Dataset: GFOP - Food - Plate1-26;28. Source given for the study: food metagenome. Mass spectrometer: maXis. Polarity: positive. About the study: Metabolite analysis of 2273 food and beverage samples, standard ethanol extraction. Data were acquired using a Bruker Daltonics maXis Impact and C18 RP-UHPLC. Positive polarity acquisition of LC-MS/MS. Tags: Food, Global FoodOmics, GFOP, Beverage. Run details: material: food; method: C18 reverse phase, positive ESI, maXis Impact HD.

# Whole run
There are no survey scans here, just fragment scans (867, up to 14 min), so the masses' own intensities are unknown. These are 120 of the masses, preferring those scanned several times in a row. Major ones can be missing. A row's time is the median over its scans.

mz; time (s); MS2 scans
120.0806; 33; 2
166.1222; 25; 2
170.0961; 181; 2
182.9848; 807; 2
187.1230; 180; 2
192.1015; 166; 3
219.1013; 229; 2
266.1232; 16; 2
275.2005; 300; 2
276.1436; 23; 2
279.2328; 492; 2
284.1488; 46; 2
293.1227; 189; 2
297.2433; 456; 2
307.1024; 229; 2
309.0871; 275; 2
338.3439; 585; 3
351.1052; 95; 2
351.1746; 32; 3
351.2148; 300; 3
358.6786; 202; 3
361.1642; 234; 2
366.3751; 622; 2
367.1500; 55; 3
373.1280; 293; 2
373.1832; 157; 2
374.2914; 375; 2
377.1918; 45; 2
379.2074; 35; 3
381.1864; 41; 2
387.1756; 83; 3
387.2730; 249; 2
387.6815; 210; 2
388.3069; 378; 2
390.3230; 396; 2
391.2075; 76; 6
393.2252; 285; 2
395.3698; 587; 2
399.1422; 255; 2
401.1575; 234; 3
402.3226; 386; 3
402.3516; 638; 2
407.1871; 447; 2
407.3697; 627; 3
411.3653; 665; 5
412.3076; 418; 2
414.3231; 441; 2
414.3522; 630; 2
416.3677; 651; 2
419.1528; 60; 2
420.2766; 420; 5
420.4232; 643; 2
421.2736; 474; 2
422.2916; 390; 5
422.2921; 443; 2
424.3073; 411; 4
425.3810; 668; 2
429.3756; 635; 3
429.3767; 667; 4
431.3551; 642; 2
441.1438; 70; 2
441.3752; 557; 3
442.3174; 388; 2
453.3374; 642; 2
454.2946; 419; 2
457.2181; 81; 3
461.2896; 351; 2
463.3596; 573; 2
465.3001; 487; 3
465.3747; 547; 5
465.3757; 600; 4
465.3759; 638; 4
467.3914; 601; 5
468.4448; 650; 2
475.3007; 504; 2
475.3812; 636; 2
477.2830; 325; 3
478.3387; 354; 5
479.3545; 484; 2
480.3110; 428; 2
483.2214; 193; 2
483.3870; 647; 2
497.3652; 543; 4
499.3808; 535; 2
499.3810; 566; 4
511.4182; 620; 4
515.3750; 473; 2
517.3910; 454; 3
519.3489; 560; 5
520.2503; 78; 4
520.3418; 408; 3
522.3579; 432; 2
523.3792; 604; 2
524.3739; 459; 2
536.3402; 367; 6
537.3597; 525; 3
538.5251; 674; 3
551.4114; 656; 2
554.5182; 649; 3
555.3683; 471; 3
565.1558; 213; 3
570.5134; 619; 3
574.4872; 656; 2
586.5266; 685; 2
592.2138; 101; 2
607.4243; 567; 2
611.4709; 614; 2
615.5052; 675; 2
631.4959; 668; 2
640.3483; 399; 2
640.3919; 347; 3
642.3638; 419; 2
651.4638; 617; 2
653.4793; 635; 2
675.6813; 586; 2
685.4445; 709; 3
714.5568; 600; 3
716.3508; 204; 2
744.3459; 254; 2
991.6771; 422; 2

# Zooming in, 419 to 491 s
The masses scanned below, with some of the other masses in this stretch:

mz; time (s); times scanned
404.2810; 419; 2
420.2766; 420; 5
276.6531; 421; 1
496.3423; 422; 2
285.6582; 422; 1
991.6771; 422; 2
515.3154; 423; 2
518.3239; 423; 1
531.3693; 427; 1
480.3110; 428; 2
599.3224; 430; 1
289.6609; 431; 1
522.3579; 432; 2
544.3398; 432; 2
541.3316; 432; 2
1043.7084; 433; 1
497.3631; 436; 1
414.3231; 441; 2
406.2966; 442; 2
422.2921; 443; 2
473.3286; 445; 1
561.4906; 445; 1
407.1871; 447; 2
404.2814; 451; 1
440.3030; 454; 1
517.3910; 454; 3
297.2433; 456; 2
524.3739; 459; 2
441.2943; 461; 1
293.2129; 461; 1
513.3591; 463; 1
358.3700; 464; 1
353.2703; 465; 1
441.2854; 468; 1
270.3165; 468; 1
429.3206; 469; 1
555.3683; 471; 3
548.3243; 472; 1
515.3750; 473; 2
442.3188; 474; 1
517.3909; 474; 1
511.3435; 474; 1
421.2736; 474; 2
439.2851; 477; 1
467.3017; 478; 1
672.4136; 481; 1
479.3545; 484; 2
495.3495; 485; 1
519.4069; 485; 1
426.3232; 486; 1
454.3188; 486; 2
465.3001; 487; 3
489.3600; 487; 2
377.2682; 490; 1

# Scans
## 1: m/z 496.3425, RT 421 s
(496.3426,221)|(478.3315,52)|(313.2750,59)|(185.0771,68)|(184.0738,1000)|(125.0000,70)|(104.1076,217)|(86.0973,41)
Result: Level 3: LPC 16:0 | C24H50NO7P | [M+H]+. The spectrum gives chain length, not branching or attachment site.
Peak assignments:
  496.3426: C24H51NO7P+ (precursor)
  478.3315: C24H49NO6P+ (H2O lost)
  313.2750: C19H37O3+
  125.0000: C2H6O4P+
  104.1076: C5H14NO+
  86.0973: C5H12N+

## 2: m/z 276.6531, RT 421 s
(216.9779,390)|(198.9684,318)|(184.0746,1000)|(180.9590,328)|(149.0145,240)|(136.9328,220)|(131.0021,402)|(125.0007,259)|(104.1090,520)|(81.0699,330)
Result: No formula scored well. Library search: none.

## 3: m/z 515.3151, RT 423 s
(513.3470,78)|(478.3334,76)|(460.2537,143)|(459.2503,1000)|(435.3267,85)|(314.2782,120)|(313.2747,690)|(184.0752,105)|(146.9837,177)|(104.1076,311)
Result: Mass differences fit C4H8 to 459.2503. Fragments with one fitting formula: 104.1076 C5H14NO+. Often a marker: 104.1076 (choline); isomers are possible. No formula scored well. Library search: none.

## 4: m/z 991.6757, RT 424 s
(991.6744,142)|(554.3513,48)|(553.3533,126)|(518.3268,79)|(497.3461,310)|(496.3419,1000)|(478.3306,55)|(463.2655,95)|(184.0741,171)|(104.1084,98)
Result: Elutes with scan 1, and together they fit one molecule, C24H50NO7P, as [M+H]+ there and [2M+H]+ here. That would make the ion C48H101N2O14P2+.
Peak assignments:
  991.6744: C48H101N2O14P2+ (precursor)
  104.1084: C5H14NO+

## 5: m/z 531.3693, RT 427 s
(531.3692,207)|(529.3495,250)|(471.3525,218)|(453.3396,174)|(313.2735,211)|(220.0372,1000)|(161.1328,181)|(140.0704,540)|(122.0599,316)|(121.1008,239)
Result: Best ion formula, uncertain: C32H51O6+. (p = 0.53).
Peak assignments:
  531.3692: C32H51O6+ (precursor)
  471.3525: C30H47O4+ (C2H4O2 lost)
  453.3396: C30H45O3+ (C2H6O3 lost)
  313.2735: C19H37O3+
  161.1328: C12H17+
  121.1008: C9H13+

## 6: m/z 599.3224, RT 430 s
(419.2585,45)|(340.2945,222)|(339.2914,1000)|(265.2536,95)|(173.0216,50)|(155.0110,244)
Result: Tentative formulas, best first: C27H52O12P+ 0.18. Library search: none.

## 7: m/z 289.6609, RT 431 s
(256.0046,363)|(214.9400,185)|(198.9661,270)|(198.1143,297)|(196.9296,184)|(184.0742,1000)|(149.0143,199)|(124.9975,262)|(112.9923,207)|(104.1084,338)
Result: No formula scored well. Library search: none.

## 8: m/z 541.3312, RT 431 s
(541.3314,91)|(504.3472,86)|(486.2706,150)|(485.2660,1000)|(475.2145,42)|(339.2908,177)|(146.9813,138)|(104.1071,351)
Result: Best ion formula, uncertain: C29H50O7P+. This ion alone may not settle the call. (p = 0.70).
Peak assignments:
  485.2660: C25H42O7P+ (C4H8 lost)
  339.2908: C21H39O3+

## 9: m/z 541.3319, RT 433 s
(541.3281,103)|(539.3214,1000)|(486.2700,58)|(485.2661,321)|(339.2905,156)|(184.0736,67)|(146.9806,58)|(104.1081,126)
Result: Mass differences fit C4H8 to 485.2661. Fragments with one fitting formula: 104.1081 C5H14NO+. Tentative formulas, best first: C28H49N2O6S+ 0.09. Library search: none.

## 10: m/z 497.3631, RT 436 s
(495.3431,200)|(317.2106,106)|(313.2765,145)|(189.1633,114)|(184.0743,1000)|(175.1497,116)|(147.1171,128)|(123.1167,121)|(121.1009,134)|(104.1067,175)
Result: Fragments with one fitting formula: 104.1067 C5H14NO+. Often a marker: 104.1067 (choline); isomers are possible. No formula scored well. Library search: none.

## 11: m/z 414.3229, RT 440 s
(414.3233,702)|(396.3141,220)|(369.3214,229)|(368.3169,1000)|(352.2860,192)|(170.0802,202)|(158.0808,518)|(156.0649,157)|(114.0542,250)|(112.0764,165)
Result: Best ion formula, uncertain: C23H44NO5+. (p = 0.60).
Peak assignments:
  414.3233: C23H44NO5+ (precursor)
  396.3141: C23H42NO4+ (H2O lost)
  368.3169: C22H42NO3+ (CH2O2 lost)
  352.2860: C21H38NO3+ (C2H6O2 lost)
  170.0802: C8H12NO3+
  158.0808: C7H12NO3+
  156.0649: C7H10NO3+
  114.0542: C5H8NO2+
  112.0764: C6H10NO+

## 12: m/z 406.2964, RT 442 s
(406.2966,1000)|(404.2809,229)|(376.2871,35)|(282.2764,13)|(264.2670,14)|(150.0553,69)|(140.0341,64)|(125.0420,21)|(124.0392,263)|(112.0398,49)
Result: Best ion formula, uncertain: C24H40NO4+. (p = 0.51).
Peak assignments:
  406.2966: C24H40NO4+ (precursor)
  376.2871: C23H38NO3+ (CH2O lost)
  282.2764: C18H36NO+
  264.2670: C18H34N+
  150.0553: C8H8NO2+
  140.0341: C6H6NO3+
  124.0392: C6H6NO2+
  112.0398: C5H6NO2+

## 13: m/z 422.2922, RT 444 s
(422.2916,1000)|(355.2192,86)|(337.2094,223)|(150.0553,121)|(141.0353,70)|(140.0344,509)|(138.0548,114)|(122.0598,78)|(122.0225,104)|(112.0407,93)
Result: Likely formula C24H39NO5 ([M+H]+, ion C24H40NO5+). A better scan would help confirm this. (p = 0.80).
Peak assignments:
  422.2916: C24H40NO5+ (precursor)
  150.0553: C8H8NO2+
  140.0344: C6H6NO3+
  138.0548: C7H8NO2+
  122.0598: C7H8NO+
  122.0225: C6H4NO2+
  112.0407: C5H6NO2+

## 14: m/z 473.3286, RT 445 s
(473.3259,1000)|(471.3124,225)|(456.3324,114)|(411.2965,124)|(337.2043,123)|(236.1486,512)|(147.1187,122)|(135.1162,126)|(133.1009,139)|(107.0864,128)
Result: Fragments with one fitting formula: 107.0864 C8H11+. No formula scored well. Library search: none.

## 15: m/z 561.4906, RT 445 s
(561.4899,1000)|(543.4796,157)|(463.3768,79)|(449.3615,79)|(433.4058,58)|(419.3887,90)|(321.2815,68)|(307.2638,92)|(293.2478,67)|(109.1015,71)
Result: Ion formula C36H65O4+; adduct and structure open. (p = 0.99).
Peak assignments:
  561.4899: C36H65O4+ (precursor)
  543.4796: C36H63O3+ (H2O lost)
  463.3768: C29H51O4+ (C7H14 lost)
  449.3615: C28H49O4+
  433.4058: C29H53O2+
  419.3887: C28H51O2+
  321.2815: C21H37O2+
  307.2638: C20H35O2+
  293.2478: C19H33O2+
  109.1015: C8H13+

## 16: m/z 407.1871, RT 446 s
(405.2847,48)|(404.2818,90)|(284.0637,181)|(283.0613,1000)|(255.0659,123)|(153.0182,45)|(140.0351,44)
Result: Ion formula C25H27O5+; adduct and structure open. (p = 0.97). Likely class: Isoflavonoids.
Peak assignments:
  283.0613: C16H11O5+
  255.0659: C15H11O4+
  153.0182: C7H5O4+

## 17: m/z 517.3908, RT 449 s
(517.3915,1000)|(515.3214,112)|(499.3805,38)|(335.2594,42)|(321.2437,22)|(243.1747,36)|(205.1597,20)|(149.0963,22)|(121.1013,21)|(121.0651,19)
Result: Likely formula C32H52O5 ([M+H]+, ion C32H53O5+). A better scan would help confirm this. (p = 0.86).
Peak assignments:
  517.3915: C32H53O5+ (precursor)
  499.3805: C32H51O4+ (H2O lost)
  335.2594: C21H35O3+
  321.2437: C20H33O3+
  243.1747: C17H23O+
  205.1597: C14H21O+
  149.0963: C10H13O+
  121.1013: C9H13+
  121.0651: C8H9O+

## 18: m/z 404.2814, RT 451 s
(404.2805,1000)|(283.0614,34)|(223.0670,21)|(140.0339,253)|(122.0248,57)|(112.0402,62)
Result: Likely formula C21H41NO4S ([M+H]+, ion C21H42NO4S+). A better scan would help confirm this. (p = 0.81).
Possible structures for C21H41NO4S [M+H]+ (probability):
  0.12 2-(hexadecanoylamino)-4-methylsulfinylbutanoic acid, CCCCCCCCCCCCCCCC(=O)NC(CCS(C)=O)C(=O)O (in silico)
  0.88 other
Peak assignments:
  404.2805: C21H42NO4S+ (precursor)
  140.0339: C6H6NO3+
  122.0248: C6H4NO2+
  112.0402: C5H6NO2+

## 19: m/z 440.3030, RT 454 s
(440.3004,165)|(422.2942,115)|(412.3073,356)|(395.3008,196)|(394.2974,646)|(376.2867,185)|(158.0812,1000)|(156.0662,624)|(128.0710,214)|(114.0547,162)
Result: Best ion formula, uncertain: C24H42NO6+. (p = 0.80).
Peak assignments:
  440.3004: C24H42NO6+ (precursor)
  422.2942: C24H40NO5+ (H2O lost)
  412.3073: C23H42NO5+ (CO lost)
  394.2974: C23H40NO4+ (CH2O2 lost)
  376.2867: C23H38NO3+ (CH2O2 + H2O lost)
  158.0812: C7H12NO3+
  156.0662: C7H10NO3+
  128.0710: C6H10NO2+
  114.0547: C5H8NO2+

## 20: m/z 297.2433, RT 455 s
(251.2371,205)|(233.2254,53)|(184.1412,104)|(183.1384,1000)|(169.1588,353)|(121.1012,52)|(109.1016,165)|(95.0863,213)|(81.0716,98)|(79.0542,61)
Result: Likely formula C18H32O3 ([M+H]+, ion C18H33O3+). (p = 0.87).
Peak assignments:
  251.2371: C17H31O+ (CH2O2 lost)
  233.2254: C17H29+ (CH2O2 + H2O lost)
  183.1384: C11H19O2+
  169.1588: C11H21O+
  121.1012: C9H13+
  109.1016: C8H13+
  95.0863: C7H11+
  81.0716: C6H9+
  79.0542: C6H7+

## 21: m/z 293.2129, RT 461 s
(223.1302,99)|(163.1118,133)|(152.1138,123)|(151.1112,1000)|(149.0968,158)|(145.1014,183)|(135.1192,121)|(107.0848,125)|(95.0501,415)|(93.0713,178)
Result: Ion formula C18H29O3+; adduct and structure open. (p = 1.00).
Peak assignments:
  163.1118: C11H15O+
  151.1112: C10H15O+
  149.0968: C10H13O+
  145.1014: C11H13+
  107.0848: C8H11+
  95.0501: C6H7O+
  93.0713: C7H9+

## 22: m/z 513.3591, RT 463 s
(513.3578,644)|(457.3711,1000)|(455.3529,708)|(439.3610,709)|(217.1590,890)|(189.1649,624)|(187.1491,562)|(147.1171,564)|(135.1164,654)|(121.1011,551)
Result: Best ion formula, uncertain: C32H49O5+. (p = 0.84).
Peak assignments:
  513.3578: C32H49O5+ (precursor)
  457.3711: C30H49O3+ (C2O2 lost)
  455.3529: C30H47O3+ (C2H2O2 lost)
  439.3610: C30H47O2+ (C2H2O3 lost)
  217.1590: C15H21O+
  189.1649: C14H21+
  187.1491: C14H19+
  147.1171: C11H15+
  135.1164: C10H15+
  121.1011: C9H13+

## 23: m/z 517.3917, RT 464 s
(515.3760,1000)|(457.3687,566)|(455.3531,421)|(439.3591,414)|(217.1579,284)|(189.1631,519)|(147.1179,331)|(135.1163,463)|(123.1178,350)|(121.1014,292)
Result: Likely formula C32H52O5 ([M+H]+, ion C32H53O5+). (p = 0.92).
Peak assignments:
  457.3687: C30H49O3+ (C2H4O2 lost)
  455.3531: C30H47O3+ (C2H6O2 lost)
  439.3591: C30H47O2+ (C2H6O3 lost)
  217.1579: C15H21O+
  189.1631: C14H21+
  147.1179: C11H15+
  135.1163: C10H15+
  123.1178: C9H15+
  121.1014: C9H13+

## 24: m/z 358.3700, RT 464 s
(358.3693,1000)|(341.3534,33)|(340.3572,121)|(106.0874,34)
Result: Ion formula C22H48NO2+; adduct and structure open. (p = 1.00).
Peak assignments:
  358.3693: C22H48NO2+ (precursor)
  340.3572: C22H46NO+ (H2O lost)

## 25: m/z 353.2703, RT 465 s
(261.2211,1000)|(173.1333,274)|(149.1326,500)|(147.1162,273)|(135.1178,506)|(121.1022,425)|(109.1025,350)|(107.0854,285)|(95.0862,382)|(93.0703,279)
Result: Likely formula C21H36O4 ([M+H]+, ion C21H37O4+). (p = 0.98).
Peak assignments:
  261.2211: C18H29O+ (C3H8O3 lost)
  173.1333: C13H17+
  149.1326: C11H17+
  147.1162: C11H15+
  135.1178: C10H15+
  121.1022: C9H13+
  109.1025: C8H13+
  107.0854: C8H11+
  95.0862: C7H11+
  93.0703: C7H9+

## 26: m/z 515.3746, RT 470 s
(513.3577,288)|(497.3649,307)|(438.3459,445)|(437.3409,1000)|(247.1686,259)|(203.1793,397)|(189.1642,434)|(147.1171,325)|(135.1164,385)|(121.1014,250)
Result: Likely formula C32H50O5 ([M+H]+, ion C32H51O5+). (p = 0.92).
Peak assignments:
  497.3649: C32H49O4+ (H2O lost)
  437.3409: C30H45O2+ (C2H6O3 lost)
  247.1686: C16H23O2+
  203.1793: C15H23+
  189.1642: C14H21+
  147.1171: C11H15+
  135.1164: C10H15+
  121.1014: C9H13+

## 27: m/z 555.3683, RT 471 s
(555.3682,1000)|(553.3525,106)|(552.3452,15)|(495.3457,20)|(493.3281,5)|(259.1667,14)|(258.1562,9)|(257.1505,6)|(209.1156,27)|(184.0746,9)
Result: Mass differences fit C2H4O2 to 495.3457. No formula scored well. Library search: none.

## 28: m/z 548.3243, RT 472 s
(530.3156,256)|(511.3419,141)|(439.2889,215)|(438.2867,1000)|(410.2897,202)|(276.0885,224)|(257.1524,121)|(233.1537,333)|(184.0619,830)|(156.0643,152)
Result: Mass differences fit H2O to 530.3156. Tentative formulas, best first: C30H46NO8+ 0.58; C27H50NO8S+ 0.37. Top candidate: [M+H]+ of C30H45NO8. Assuming C30H46NO8+: assigned product ions: 530.3156 C30H44NO7+, 438.2867 C24H40NO6+, 410.2897 C23H40NO5+, 276.0885 C14H14NO5+, 257.1524 C17H21O2+, 233.1537 C15H21O2+, 184.0619 C8H10NO4+, 156.0643 C7H10NO3+. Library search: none.

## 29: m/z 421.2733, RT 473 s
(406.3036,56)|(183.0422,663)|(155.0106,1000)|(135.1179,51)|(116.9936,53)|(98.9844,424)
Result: Best ion formula, uncertain: C21H42O6P+. (p = 0.58).
Peak assignments:
  155.0106: C3H8O5P+
  135.1179: C10H15+
  98.9844: H4O4P+

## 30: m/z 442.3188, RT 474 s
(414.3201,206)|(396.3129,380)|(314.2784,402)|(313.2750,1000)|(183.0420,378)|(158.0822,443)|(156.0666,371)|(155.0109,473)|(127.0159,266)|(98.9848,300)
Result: Best ion formula, uncertain: C24H44NO6+. (p = 0.73).
Peak assignments:
  414.3201: C23H44NO5+ (CO lost)
  396.3129: C23H42NO4+ (CH2O2 lost)
  313.2750: C19H37O3+
  158.0822: C7H12NO3+
  156.0666: C7H10NO3+

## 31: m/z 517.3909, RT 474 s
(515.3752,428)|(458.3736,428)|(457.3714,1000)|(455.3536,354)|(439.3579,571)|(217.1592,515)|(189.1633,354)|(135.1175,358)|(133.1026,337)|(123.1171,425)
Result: Likely formula C32H52O5 ([M+H]+, ion C32H53O5+). (p = 0.92).
Peak assignments:
  457.3714: C30H49O3+ (C2H4O2 lost)
  455.3536: C30H47O3+ (C2H6O2 lost)
  439.3579: C30H47O2+ (C2H6O3 lost)
  217.1592: C15H21O+
  189.1633: C14H21+
  135.1175: C10H15+
  133.1026: C10H13+
  123.1171: C9H15+

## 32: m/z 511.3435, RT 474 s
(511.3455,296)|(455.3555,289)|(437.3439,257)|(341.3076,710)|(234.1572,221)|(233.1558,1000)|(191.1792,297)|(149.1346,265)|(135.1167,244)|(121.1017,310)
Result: Best ion formula, uncertain: C32H47O5+. The call may need more than this one scan. (p = 0.52).
Peak assignments:
  511.3455: C32H47O5+ (precursor)
  455.3555: C30H47O3+ (C2O2 lost)
  437.3439: C30H45O2+ (C2H2O3 lost)
  341.3076: C21H41O3+
  233.1558: C15H21O2+
  191.1792: C14H23+
  135.1167: C10H15+
  121.1017: C9H13+

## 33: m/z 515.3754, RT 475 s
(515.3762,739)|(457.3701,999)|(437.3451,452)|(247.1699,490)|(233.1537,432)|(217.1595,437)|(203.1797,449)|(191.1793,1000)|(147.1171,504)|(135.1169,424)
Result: Best ion formula, uncertain: C32H51O5+. (p = 0.74).
Peak assignments:
  515.3762: C32H51O5+ (precursor)
  457.3701: C30H49O3+ (C2H2O2 lost)
  437.3451: C30H45O2+ (C2H6O3 lost)
  247.1699: C16H23O2+
  233.1537: C15H21O2+
  217.1595: C15H21O+
  203.1797: C15H23+
  191.1793: C14H23+
  147.1171: C11H15+
  135.1169: C10H15+

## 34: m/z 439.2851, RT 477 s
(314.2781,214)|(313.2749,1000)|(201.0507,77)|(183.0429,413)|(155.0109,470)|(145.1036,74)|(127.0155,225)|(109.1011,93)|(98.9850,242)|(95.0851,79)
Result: [M+H]+ of C21H43O7P; a weak lead is CCCCCCCCCCCCCCCC(=O)OCC(O)COP(=O)(O)OCC or something close to it. (p = 0.66). Likely class: Glycerophospholipids.
Peak assignments:
  313.2749: C19H37O3+
  201.0507: C5H14O6P+
  155.0109: C3H8O5P+
  127.0155: C2H8O4P+
  109.1011: C8H13+
  98.9850: H4O4P+
  95.0851: C7H11+

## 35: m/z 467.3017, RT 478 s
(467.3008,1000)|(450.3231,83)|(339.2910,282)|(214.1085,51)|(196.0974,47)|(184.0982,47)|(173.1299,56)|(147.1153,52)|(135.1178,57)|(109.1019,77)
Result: Fragments with one fitting formula: 135.1178 C10H15+, 109.1019 C8H13+. No formula scored well. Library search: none.

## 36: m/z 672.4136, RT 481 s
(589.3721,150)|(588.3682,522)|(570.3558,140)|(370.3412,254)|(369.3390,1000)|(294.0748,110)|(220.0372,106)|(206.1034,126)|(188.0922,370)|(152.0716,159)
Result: A weak lead: PC 25:1;O, C33H64NO9P, [M+Na]+. A better scan would help confirm this. (p = 0.65).
Peak assignments:
  369.3390: C23H45O3+
  206.1034: C8H16NO5+
  188.0922: C8H14NO4+
  152.0716: C8H10NO2+

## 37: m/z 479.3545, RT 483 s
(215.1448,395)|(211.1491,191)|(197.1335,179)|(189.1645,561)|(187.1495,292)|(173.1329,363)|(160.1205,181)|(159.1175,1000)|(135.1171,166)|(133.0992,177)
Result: Best ion formula, uncertain: C32H47O3+. (p = 0.53).
Peak assignments:
  215.1448: C15H19O+
  211.1491: C16H19+
  197.1335: C15H17+
  189.1645: C14H21+
  187.1495: C14H19+
  173.1329: C13H17+
  159.1175: C12H15+
  135.1171: C10H15+

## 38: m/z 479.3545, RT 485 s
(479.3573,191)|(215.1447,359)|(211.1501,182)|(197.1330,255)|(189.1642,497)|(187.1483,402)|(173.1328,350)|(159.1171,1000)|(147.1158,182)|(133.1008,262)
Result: Best ion formula, uncertain: C32H47O3+. (p = 0.53).
Peak assignments:
  479.3573: C32H47O3+ (precursor)
  215.1447: C15H19O+
  211.1501: C16H19+
  197.1330: C15H17+
  189.1642: C14H21+
  187.1483: C14H19+
  173.1328: C13H17+
  159.1171: C12H15+
  147.1158: C11H15+
  133.1008: C10H13+

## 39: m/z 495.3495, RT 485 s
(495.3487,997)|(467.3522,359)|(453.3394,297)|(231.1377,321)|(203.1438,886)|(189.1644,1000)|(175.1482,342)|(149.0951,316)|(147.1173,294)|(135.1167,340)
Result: Best ion formula, uncertain: C32H47O4+. (p = 0.66).
Peak assignments:
  495.3487: C32H47O4+ (precursor)
  467.3522: C31H47O3+ (CO lost)
  453.3394: C30H45O3+ (C2H2O lost)
  231.1377: C15H19O2+
  203.1438: C14H19O+
  189.1644: C14H21+
  175.1482: C13H19+
  149.0951: C10H13O+
  147.1173: C11H15+
  135.1167: C10H15+

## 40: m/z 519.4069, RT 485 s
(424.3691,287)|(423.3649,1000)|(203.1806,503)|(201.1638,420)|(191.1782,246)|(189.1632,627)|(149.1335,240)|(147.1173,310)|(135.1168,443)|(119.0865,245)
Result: Best ion formula, uncertain: C32H55O5+. (p = 0.56).
Peak assignments:
  423.3649: C30H47O+
  203.1806: C15H23+
  201.1638: C15H21+
  191.1782: C14H23+
  189.1632: C14H21+
  149.1335: C11H17+
  147.1173: C11H15+
  135.1168: C10H15+
  119.0865: C9H11+

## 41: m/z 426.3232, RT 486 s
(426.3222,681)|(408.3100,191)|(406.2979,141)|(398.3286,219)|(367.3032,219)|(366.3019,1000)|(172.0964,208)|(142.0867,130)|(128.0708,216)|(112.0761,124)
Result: Best ion formula, uncertain: C24H44NO5+. (p = 0.80).
Peak assignments:
  426.3222: C24H44NO5+ (precursor)
  408.3100: C24H42NO4+ (H2O lost)
  398.3286: C23H44NO4+ (CO lost)
  366.3019: C22H40NO3+ (C2H4O2 lost)
  172.0964: C8H14NO3+
  142.0867: C7H12NO2+
  128.0708: C6H10NO2+
  112.0761: C6H10NO+

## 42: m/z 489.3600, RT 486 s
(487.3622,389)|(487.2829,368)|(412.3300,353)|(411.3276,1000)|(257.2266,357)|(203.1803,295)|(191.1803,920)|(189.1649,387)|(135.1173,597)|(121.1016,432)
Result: Best ion formula, uncertain: C30H49O5+. (p = 0.53).
Peak assignments:
  411.3276: C28H43O2+ (C2H6O3 lost)
  257.2266: C19H29+
  203.1803: C15H23+
  191.1803: C14H23+
  189.1649: C14H21+
  135.1173: C10H15+
  121.1016: C9H13+

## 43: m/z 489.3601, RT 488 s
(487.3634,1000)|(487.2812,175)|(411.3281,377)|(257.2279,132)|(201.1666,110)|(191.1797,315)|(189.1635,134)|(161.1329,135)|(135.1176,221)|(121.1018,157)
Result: Best ion formula, uncertain: C30H49O5+. (p = 0.53).
Peak assignments:
  411.3281: C28H43O2+ (C2H6O3 lost)
  257.2279: C19H29+
  191.1797: C14H23+
  189.1635: C14H21+
  161.1329: C12H17+
  135.1176: C10H15+
  121.1018: C9H13+

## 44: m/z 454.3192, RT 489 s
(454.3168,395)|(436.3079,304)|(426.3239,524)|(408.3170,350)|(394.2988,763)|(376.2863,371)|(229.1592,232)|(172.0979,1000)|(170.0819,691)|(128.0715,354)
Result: Mass differences fit H2O to 436.3079, CO to 426.3239, CH2O2 to 408.3170, C2H4O2 to 394.2988. Tentative formulas, best first: C25H44NO6+ 0.83. Top candidate: [M+H]+ of C25H43NO6. Assuming C25H44NO6+: assigned product ions: 436.3079 C25H42NO5+, 426.3239 C24H44NO5+, 394.2988 C23H40NO4+, 376.2863 C23H38NO3+, 229.1592 C16H21O+, 172.0979 C8H14NO3+, 170.0819 C8H12NO3+, 128.0715 C6H10NO2+. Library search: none.

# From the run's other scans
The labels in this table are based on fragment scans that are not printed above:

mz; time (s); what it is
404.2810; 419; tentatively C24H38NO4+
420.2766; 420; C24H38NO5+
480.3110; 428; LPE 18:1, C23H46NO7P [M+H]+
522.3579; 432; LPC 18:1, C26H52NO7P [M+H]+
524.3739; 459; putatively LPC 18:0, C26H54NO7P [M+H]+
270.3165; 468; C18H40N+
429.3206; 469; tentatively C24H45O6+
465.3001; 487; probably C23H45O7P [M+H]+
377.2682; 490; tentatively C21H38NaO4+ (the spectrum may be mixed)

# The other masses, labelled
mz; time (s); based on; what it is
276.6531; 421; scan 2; unknown
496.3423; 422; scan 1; LPC 16:0, C24H50NO7P [M+H]+
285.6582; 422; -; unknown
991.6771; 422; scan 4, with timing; probably [2M+H]+ of the molecule that gives 496.3423 (LPC 16:0)
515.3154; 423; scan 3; unknown
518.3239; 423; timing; probably [M+Na]+ of the molecule that gives 496.3423 (LPC 16:0)
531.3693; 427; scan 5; tentatively C32H51O6+
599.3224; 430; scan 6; unknown
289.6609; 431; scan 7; unknown
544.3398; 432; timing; probably [M+Na]+ of the molecule that gives 522.3579 (LPC 18:1)
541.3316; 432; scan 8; tentatively C29H50O7P+
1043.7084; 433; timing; probably [2M+H]+ of the molecule that gives 522.3579 (LPC 18:1)
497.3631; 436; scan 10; unknown
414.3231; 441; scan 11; tentatively C23H44NO5+
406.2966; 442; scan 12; tentatively C24H40NO4+
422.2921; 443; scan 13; probably C24H39NO5 [M+H]+
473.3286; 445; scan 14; unknown
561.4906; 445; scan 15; C36H65O4+
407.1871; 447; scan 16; C25H27O5+
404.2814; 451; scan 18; probably C21H41NO4S [M+H]+
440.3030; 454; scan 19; tentatively C24H42NO6+
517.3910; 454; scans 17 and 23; probably C32H52O5 [M+H]+
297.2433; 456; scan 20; probably C18H32O3 [M+H]+
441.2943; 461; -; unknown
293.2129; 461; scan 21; C18H29O3+
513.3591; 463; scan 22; tentatively C32H49O5+
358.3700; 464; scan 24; C22H48NO2+
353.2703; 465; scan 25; probably C21H36O4 [M+H]+
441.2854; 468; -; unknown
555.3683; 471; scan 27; unknown
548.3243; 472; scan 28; unknown
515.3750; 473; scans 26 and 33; probably C32H50O5 [M+H]+
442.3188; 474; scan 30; tentatively C24H44NO6+
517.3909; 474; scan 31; probably C32H52O5 [M+H]+
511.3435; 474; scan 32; tentatively C32H47O5+
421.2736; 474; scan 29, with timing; probably [M+H-H2O]+ of the molecule that gives 439.2851 (tentatively CCCCCCCCCCCCCCCC(=O)OCC(O)COP(=O)(O)OCC or an isomer)
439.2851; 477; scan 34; tentatively CCCCCCCCCCCCCCCC(=O)OCC(O)COP(=O)(O)OCC or an isomer, C21H43O7P [M+H]+
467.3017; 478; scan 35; unknown
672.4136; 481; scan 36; tentatively PC 25:1;O, C33H64NO9P [M+Na]+
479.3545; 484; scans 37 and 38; tentatively C32H47O3+
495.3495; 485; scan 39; tentatively C32H47O4+
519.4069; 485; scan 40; tentatively C32H55O5+
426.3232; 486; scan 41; tentatively C24H44NO5+
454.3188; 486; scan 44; unknown
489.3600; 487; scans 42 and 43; tentatively C30H49O5+

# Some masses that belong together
- At 422 s, 3 masses probably come from one molecule, LPC 16:0 (C24H50NO7P): 496.3423 [M+H]+, 518.3239 [M+Na]+ and 991.6771 [2M+H]+.
- At 432 s, 3 masses probably come from one molecule, LPC 18:1 (C26H52NO7P): 522.3579 [M+H]+, 544.3398 [M+Na]+ and 1043.7084 [2M+H]+.
- At 477 s, 2 masses probably come from one molecule, tentatively CCCCCCCCCCCCCCCC(=O)OCC(O)COP(=O)(O)OCC or an isomer (C21H43O7P): 439.2851 [M+H]+ and 421.2736 [M+H-H2O]+.